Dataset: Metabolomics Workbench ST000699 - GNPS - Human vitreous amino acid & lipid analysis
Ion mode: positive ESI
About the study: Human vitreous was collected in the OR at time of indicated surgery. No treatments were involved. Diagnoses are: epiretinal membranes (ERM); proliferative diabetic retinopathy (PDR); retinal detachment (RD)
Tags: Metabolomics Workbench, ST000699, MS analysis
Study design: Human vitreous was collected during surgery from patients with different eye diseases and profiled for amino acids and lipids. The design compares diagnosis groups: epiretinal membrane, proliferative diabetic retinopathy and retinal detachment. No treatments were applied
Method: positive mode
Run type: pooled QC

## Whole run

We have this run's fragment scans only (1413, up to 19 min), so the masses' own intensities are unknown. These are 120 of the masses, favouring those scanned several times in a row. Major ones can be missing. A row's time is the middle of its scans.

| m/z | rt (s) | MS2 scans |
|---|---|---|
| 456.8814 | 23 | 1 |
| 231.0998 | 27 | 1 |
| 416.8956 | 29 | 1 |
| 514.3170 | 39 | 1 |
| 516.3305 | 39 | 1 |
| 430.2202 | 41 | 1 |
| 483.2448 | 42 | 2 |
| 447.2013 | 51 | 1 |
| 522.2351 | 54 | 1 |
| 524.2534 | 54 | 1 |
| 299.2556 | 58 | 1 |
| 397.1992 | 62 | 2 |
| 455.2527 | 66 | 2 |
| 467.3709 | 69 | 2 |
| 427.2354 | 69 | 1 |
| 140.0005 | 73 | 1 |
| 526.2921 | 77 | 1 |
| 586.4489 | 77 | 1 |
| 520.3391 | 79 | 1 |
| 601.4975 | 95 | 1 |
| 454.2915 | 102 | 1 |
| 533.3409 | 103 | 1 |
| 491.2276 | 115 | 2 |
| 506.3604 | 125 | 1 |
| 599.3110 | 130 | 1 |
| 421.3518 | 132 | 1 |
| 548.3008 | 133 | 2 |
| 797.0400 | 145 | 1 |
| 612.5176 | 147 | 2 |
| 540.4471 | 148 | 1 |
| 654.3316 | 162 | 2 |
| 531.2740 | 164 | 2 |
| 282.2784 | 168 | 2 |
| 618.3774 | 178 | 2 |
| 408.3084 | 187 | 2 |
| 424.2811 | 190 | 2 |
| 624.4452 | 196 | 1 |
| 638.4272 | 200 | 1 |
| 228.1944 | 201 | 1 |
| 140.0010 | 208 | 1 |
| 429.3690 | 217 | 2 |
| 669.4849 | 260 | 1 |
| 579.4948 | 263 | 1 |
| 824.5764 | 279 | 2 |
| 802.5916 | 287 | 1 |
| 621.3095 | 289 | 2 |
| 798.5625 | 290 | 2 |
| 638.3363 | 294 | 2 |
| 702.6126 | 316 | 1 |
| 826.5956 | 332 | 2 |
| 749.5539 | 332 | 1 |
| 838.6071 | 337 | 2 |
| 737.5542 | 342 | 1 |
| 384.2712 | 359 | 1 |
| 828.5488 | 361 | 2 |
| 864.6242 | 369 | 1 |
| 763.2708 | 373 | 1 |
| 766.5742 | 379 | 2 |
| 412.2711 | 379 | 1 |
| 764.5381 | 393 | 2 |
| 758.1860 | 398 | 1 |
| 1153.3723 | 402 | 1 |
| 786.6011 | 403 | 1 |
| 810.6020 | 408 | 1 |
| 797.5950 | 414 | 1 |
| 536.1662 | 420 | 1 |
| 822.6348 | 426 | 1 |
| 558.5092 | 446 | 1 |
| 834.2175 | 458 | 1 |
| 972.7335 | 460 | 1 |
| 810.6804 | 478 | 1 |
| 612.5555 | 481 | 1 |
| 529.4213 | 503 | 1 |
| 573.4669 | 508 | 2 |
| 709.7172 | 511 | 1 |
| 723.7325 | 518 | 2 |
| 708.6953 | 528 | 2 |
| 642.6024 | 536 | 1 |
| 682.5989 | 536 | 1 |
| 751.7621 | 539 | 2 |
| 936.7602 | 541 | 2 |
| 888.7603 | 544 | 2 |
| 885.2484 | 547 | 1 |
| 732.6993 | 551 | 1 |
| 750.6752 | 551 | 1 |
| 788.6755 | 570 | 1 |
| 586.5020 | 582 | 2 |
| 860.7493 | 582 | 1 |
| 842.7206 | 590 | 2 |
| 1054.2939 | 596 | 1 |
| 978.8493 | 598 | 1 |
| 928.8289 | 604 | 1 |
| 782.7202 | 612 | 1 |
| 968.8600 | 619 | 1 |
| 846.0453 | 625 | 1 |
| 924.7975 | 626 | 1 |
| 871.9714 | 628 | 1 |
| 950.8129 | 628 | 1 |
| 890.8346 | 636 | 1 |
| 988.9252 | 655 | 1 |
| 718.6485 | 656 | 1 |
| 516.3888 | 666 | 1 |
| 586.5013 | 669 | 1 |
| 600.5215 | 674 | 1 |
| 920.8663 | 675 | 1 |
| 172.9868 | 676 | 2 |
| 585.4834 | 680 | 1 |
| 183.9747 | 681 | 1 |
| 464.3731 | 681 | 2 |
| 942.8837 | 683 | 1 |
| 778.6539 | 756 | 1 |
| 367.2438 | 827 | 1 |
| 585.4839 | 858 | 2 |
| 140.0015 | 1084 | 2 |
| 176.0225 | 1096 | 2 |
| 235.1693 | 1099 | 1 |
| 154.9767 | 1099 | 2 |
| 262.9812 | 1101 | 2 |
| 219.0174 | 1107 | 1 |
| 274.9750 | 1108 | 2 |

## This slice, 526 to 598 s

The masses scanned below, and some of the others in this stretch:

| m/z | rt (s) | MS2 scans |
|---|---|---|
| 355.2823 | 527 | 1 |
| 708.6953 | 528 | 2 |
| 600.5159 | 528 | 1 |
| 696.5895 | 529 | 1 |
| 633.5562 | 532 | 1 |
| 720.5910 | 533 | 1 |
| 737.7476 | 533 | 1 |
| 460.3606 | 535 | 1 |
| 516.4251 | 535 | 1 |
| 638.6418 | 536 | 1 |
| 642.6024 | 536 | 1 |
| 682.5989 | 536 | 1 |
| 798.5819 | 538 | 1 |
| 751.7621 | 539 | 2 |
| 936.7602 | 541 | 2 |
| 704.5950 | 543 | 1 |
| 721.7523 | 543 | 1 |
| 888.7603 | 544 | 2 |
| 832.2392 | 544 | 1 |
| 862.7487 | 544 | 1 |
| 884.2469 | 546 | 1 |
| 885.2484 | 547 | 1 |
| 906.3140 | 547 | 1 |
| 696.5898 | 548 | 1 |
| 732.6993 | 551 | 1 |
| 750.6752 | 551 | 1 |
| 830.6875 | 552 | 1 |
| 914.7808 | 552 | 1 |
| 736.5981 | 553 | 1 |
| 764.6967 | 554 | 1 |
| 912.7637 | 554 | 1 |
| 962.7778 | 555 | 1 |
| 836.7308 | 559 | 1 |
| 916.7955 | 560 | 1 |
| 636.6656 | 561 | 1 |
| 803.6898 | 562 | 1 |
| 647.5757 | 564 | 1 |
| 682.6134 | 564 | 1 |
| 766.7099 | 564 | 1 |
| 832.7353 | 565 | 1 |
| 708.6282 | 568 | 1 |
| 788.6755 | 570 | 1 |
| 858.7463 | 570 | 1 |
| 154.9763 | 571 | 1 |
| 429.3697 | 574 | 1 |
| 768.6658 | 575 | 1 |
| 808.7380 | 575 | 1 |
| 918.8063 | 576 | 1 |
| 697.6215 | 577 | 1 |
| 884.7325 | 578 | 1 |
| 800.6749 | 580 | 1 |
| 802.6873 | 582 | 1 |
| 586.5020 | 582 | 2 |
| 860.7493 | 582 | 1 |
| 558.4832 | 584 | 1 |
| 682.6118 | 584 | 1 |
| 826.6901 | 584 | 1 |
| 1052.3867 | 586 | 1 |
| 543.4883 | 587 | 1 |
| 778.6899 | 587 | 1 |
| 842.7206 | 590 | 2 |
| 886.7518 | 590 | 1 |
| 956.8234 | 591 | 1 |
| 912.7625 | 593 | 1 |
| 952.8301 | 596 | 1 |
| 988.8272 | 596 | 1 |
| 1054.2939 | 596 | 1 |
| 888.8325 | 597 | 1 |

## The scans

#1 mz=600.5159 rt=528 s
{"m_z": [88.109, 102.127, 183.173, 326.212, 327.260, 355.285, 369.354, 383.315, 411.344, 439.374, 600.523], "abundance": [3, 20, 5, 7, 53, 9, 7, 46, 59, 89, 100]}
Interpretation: The ion is C35H70NO6+.

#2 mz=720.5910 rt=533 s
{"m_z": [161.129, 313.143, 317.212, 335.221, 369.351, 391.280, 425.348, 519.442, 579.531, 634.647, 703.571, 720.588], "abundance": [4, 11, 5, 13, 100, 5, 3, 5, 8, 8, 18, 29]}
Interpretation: Tentatively CCCCCC(O)C=CC1C(=O)C=CC1CC=CCCCC(=O)OC1CCC2(C)C(=CCC3C2CCC2(C)C(C(C)CCCC(C)C)CCC32)C1 (C47H74O4, [M+NH4]+). Likely class: Steroids and steroid derivatives.
Candidates for C47H74O4 [M+NH4]+, with the chance of each: 0.60 CCCCCC(O)C=CC1C(=O)C=CC1CC=CCCCC(=O)OC1CCC2(C)C(=CCC3C2CCC2(C)C(C(C)CCCC(C)C)CCC32)C1; 0.40 not listed
Peak assignments: 313.143: C19H21O4+; 317.212: C20H29O3+; 335.221: C20H31O4+; 369.351: C27H45+; 519.442: C33H59O4+; 579.531: C37H71O4+; 703.571: C47H75O4+ loss of NH3; 720.588: precursor

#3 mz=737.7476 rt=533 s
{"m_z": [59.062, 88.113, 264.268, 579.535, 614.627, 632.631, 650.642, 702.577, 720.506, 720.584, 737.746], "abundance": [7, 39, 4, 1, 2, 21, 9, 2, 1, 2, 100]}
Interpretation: By mass alone: 88.113 C5H14N+. Formula candidates: C47H97N2O3+ 0.28.

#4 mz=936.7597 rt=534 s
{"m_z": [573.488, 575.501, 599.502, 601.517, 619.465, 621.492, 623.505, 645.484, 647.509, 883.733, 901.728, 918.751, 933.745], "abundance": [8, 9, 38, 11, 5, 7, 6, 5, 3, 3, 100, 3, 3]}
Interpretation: Best ion formula, uncertain: C59H102NO7+.
Peak assignments: 573.488: C37H65O4+; 575.501: C37H67O4+; 599.502: C39H67O4+; 601.517: C39H69O4+; 621.492: C41H65O4+; 623.505: C41H67O4+; 901.728: C59H97O6+ loss of H2O + NH3

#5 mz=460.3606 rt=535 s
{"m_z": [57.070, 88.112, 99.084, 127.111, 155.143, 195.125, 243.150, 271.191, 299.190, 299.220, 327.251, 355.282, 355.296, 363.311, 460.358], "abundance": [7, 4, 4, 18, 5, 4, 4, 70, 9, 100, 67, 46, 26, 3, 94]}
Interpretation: Best ion formula, uncertain: C23H51NNaO6+. Another ion of the same compound would help confirm this.
Peak assignments: 57.070: C4H9+; 127.111: C8H15O+; 155.143: C10H19O+; 299.220: C15H32NaO4+; 327.251: C17H36NaO4+; 460.358: precursor

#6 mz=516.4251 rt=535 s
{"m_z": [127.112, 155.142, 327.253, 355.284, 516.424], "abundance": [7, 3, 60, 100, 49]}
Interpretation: Likely formula C29H54O6 ([M+NH4]+, ion C29H58NO6+). Likely class: Glycerolipids.
Peak assignments: 127.112: C8H15O+; 327.253: C19H35O4+; 355.284: C21H39O4+; 516.424: precursor

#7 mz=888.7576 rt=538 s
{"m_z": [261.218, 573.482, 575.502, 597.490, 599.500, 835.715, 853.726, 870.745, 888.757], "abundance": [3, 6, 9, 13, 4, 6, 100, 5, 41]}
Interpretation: Likely formula C55H98O7 ([M+NH4]+, ion C55H102NO7+). Likely class: Glycerolipids.
Peak assignments: 575.502: C37H67O4+; 835.715: C55H95O5+ loss of 2 H2O + NH3; 853.726: C55H97O6+ loss of H2O + NH3; 888.757: precursor

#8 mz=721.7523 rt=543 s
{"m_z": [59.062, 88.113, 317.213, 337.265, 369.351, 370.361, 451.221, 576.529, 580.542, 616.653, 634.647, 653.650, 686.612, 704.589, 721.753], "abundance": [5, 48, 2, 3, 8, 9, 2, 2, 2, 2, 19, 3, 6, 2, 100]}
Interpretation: By mass alone: 88.113 C5H14N+. Formula candidates: C47H97N2O2+ 0.26.

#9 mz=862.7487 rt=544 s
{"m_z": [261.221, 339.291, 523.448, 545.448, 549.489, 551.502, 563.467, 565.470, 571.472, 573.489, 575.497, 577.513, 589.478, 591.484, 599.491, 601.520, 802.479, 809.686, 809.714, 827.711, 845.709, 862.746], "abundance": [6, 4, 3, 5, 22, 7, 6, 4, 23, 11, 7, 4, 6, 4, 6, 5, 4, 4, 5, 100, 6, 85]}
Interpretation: Likely formula C53H96O7 ([M+NH4]+, ion C53H100NO7+).
Peak assignments: 261.221: C18H29O+; 549.489: C35H65O4+; 551.502: C35H67O4+; 563.467: C35H63O5+; 573.489: C37H65O4+; 599.491: C35H67O7+; 601.520: C39H69O4+; 827.711: C53H95O6+ loss of H2O + NH3; 862.746: precursor

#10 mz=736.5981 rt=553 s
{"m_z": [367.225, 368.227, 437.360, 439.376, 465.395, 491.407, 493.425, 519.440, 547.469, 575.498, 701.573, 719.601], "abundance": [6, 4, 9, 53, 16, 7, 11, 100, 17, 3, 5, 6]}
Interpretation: Formula candidates: C44H83NO5P+ 0.15.

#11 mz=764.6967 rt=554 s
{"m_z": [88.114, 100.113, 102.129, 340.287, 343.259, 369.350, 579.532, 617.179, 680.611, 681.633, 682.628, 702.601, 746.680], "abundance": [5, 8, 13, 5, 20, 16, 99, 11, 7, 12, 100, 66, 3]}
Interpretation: By mass alone: 102.129 C6H16N+, 100.113 C6H14N+.

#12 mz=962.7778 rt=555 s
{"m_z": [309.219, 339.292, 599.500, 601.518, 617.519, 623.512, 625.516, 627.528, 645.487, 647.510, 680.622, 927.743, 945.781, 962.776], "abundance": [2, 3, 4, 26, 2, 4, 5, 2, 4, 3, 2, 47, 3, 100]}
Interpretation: Best ion formula, uncertain: C59H105NNaO7+. Another ion of the same compound would help confirm this.
Peak assignments: 309.219: C20H30NaO+; 645.487: C41H66NaO4+; 962.776: precursor

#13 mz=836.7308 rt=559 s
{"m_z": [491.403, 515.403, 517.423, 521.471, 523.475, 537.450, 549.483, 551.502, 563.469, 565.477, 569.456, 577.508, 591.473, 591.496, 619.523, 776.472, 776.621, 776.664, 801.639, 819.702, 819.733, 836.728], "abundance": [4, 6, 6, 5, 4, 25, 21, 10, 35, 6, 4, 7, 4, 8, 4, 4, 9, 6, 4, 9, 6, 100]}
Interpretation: The ion is C51H98NO7+. A better scan would help confirm this.
Peak assignments: 523.475: C33H63O4+; 537.450: C33H61O5+; 551.502: C35H67O4+; 563.469: C35H63O5+; 591.496: C37H67O5+; 819.702: C51H95O7+ loss of NH3; 819.733: C51H97NO6+•; 836.728: precursor

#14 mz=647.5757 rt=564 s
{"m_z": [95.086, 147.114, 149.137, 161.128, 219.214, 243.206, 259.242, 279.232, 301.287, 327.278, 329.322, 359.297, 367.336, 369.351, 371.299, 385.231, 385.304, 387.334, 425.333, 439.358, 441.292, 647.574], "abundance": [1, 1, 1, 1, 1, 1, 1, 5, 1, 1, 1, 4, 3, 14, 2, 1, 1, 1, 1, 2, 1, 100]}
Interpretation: A weak lead: CE 18:3, C45H74O2, [M+H]+.
Peak assignments: 95.086: C7H11+; 259.242: C19H31+; 279.232: C18H31O2+; 329.322: C24H41+; 359.297: C24H39O2+; 367.336: C27H43+; 369.351: C27H45+; 439.358: C30H47O2+; 647.574: precursor

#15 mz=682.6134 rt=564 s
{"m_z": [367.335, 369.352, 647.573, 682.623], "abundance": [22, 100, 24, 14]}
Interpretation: [M+NH4]+ of CE 18:2;O, C45H76O3.
Peak assignments: 367.335: C27H43+; 369.352: C27H45+; 647.573: C45H75O2+ loss of H2O + NH3

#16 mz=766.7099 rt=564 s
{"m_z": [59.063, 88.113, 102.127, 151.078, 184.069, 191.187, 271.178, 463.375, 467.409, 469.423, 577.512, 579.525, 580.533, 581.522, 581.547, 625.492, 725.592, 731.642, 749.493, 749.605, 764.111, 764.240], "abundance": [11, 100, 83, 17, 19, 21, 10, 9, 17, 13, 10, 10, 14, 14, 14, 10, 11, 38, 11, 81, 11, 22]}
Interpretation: By mass alone: 102.127 C6H16N+.

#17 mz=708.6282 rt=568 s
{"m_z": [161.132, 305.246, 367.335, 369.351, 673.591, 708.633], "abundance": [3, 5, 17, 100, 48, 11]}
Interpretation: Likely formula C47H78O3 ([M+NH4]+, ion C47H82NO3+). Likely class: Steroids and steroid derivatives.
Peak assignments: 305.246: C20H33O2+; 367.335: C27H43+; 369.351: C27H45+; 673.591: C47H77O2+ loss of H2O + NH3; 708.633: precursor

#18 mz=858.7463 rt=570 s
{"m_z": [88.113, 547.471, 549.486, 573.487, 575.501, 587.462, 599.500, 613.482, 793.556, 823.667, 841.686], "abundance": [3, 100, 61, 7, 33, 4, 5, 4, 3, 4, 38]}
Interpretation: Likely formula C54H96O6 ([M+NH4]+, ion C54H100NO6+). Likely class: Glycerolipids. A better scan would help confirm this.
Peak assignments: 547.471: C35H63O4+; 549.486: C35H65O4+; 573.487: C37H65O4+; 575.501: C37H67O4+; 599.500: C39H67O4+

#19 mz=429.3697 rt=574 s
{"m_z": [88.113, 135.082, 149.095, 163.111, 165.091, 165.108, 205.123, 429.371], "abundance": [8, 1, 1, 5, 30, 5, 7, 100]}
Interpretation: Best ion formula, uncertain: C29H49O2+.
Candidates for C29H48O2 [M+H]+, with the chance of each: 0.26 Cc1c(C)c2c(c(C)c1O)CCC(C)(C=CCC(C)CCCC(C)CCCC(C)C)O2; 0.03 C=C(C)C(CCC(C)CCCC(C)C)CCC1(C)CCc2c(C)c(O)c(C)c(C)c2O1; 0.03 Cc1c(C)c2c(c(C)c1O)CCC(C)(CCCC(C)CCCC(C)CCC1CC1C)O2; 0.68 not listed
Peak assignments: 165.091: C10H13O2+; 205.123: C13H17O2+; 429.371: precursor

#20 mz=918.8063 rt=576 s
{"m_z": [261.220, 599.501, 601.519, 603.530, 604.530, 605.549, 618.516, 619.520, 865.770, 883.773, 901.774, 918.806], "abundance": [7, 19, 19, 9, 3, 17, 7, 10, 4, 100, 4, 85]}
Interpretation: Best ion formula, uncertain: C57H108NO7+.
Peak assignments: 261.220: C18H29O+; 601.519: C39H69O4+; 605.549: C39H73O4+; 865.770: C57H101O5+ loss of 2 H2O + NH3; 883.773: C57H103O6+ loss of H2O + NH3; 918.806: precursor

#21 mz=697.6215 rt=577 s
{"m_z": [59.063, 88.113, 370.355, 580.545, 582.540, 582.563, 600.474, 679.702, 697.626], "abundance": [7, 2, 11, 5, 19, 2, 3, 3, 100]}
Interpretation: Best ion formula, uncertain: C45H81N2O3+. Another ion of the same compound would help confirm this.
Peak assignments: 88.113: C5H14N+; 580.545: C40H70NO+; 582.540: C40H70O2+•; 582.563: C40H72NO+; 697.626: precursor

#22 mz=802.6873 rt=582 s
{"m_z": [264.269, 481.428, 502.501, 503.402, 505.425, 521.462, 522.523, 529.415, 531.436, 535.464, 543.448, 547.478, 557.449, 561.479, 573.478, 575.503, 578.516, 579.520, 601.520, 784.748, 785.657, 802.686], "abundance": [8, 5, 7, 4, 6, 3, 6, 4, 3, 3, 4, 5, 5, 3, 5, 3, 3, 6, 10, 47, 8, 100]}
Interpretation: Best ion formula, uncertain: C50H92NO6+.

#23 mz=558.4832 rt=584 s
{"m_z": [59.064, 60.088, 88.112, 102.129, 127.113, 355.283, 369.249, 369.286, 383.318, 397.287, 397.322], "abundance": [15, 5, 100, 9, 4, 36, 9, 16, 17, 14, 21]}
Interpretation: By mass alone: 102.129 C6H16N+, 88.112 C5H14N+.

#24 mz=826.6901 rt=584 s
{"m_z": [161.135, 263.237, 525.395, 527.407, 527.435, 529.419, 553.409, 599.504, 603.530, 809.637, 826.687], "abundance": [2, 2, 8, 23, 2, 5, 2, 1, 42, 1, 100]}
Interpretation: Best ion formula, uncertain: C52H92NO6+.

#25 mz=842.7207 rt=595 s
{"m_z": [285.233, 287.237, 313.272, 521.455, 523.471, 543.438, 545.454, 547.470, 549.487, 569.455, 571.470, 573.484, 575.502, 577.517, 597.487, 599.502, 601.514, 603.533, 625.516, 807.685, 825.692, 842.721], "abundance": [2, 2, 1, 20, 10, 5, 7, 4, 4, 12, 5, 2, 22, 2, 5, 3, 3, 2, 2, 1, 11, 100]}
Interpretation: [M+NH4]+ of TG 50:5, C53H92O6 (rule-based lipid annotation).
Peak assignments: 287.237: C20H31O+; 313.272: C19H37O3+; 521.455: C33H61O4+; 523.471: C33H63O4+; 543.438: C35H59O4+; 545.454: C35H61O4+; 547.470: C35H63O4+; 549.487: C35H65O4+; 569.455: C37H61O4+; 571.470: C37H63O4+; 573.484: C37H65O4+; 575.502: C37H67O4+; 577.517: C37H69O4+; 597.487: C39H65O4+; 599.502: C39H67O4+; 603.533: C39H71O4+; 625.516: C41H69O4+; 807.685: C53H91O5+ loss of H2O + NH3; 825.692: C53H93O6+ loss of NH3; 842.721: precursor

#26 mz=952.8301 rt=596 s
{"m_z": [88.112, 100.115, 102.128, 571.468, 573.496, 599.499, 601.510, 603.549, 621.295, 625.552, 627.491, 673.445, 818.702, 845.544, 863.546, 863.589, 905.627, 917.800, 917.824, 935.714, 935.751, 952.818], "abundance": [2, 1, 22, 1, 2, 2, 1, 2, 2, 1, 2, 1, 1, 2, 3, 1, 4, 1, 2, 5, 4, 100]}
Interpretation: Best ion formula, uncertain: C61H110NO6+. Likely class: Glycerolipids.
Peak assignments: 603.549: C43H71O+; 625.552: C42H73O3+; 917.800: C61H105O5+ loss of H2O + NH3

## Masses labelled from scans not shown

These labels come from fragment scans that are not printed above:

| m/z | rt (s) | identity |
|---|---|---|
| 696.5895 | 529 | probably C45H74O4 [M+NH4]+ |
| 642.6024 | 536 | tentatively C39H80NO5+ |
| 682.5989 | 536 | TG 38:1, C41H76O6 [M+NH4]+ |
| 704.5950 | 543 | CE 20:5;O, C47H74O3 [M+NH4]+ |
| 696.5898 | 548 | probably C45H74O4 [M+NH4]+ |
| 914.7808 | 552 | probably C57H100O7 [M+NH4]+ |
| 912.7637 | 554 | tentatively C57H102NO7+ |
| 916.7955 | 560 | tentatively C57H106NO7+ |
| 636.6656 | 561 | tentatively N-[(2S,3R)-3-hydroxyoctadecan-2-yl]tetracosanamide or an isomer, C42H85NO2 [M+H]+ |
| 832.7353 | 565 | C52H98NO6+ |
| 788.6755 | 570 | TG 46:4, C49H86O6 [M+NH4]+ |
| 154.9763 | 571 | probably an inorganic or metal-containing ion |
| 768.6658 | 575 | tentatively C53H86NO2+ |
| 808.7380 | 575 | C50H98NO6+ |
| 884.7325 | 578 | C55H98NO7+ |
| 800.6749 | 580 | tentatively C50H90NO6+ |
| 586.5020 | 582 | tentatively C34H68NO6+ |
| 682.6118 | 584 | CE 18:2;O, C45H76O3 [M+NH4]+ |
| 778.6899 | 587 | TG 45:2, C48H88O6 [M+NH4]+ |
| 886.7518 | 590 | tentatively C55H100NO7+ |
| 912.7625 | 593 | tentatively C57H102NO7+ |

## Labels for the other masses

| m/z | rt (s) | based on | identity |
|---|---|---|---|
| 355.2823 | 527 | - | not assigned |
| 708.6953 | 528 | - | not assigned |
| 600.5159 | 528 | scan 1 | probably C35H70NO6+ |
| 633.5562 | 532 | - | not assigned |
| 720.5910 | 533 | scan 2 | tentatively CCCCCC(O)C=CC1C(=O)C=CC1CC=CCCCC(=O)OC1CCC2(C)C(=CCC3C2CCC2(C)C(C(C)CCCC(C)C)CCC32)C1, C47H74O4 [M+NH4]+ |
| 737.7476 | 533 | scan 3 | not assigned |
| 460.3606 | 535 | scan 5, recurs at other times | tentatively C23H51NNaO6+ (perhaps background, or a peak's tail) |
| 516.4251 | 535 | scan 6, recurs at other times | probably C29H54O6 [M+NH4]+ (perhaps background, or a peak's tail) |
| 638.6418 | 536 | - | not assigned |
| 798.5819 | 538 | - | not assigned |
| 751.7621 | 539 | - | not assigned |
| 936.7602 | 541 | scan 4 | tentatively C59H102NO7+ |
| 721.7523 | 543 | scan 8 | not assigned |
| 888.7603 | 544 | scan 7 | probably C55H98O7 [M+NH4]+ |
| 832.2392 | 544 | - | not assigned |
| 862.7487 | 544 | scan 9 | probably C53H96O7 [M+NH4]+ |
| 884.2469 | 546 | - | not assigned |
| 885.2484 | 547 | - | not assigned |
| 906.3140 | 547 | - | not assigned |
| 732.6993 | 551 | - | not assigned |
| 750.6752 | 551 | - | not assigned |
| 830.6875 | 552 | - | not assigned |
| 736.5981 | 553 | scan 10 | not assigned |
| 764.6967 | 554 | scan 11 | not assigned |
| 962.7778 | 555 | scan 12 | tentatively C59H105NNaO7+ |
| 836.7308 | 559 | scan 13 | probably C51H98NO7+ |
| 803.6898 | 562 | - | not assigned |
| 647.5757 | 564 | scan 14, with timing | tentatively CE 18:3, C45H74O2 [M+H]+, though it may just be [M+H-H2O]+ of the molecule that gives 682.6134 (CE 18:2;O) |
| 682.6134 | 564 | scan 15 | CE 18:2;O, C45H76O3 [M+NH4]+ |
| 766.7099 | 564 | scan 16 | not assigned |
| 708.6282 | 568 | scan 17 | probably C47H78O3 [M+NH4]+ |
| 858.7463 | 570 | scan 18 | probably C54H96O6 [M+NH4]+ |
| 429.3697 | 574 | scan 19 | tentatively C29H49O2+ |
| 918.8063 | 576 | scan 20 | tentatively C57H108NO7+ |
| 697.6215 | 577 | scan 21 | tentatively C45H81N2O3+ |
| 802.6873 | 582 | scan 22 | tentatively C50H92NO6+ |
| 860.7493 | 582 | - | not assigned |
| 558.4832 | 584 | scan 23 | not assigned |
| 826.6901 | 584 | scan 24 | tentatively C52H92NO6+ |
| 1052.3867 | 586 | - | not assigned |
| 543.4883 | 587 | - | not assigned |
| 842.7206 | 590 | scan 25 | TG 50:5, C53H92O6 [M+NH4]+ |
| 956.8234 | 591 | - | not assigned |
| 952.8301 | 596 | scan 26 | tentatively C61H110NO6+ |
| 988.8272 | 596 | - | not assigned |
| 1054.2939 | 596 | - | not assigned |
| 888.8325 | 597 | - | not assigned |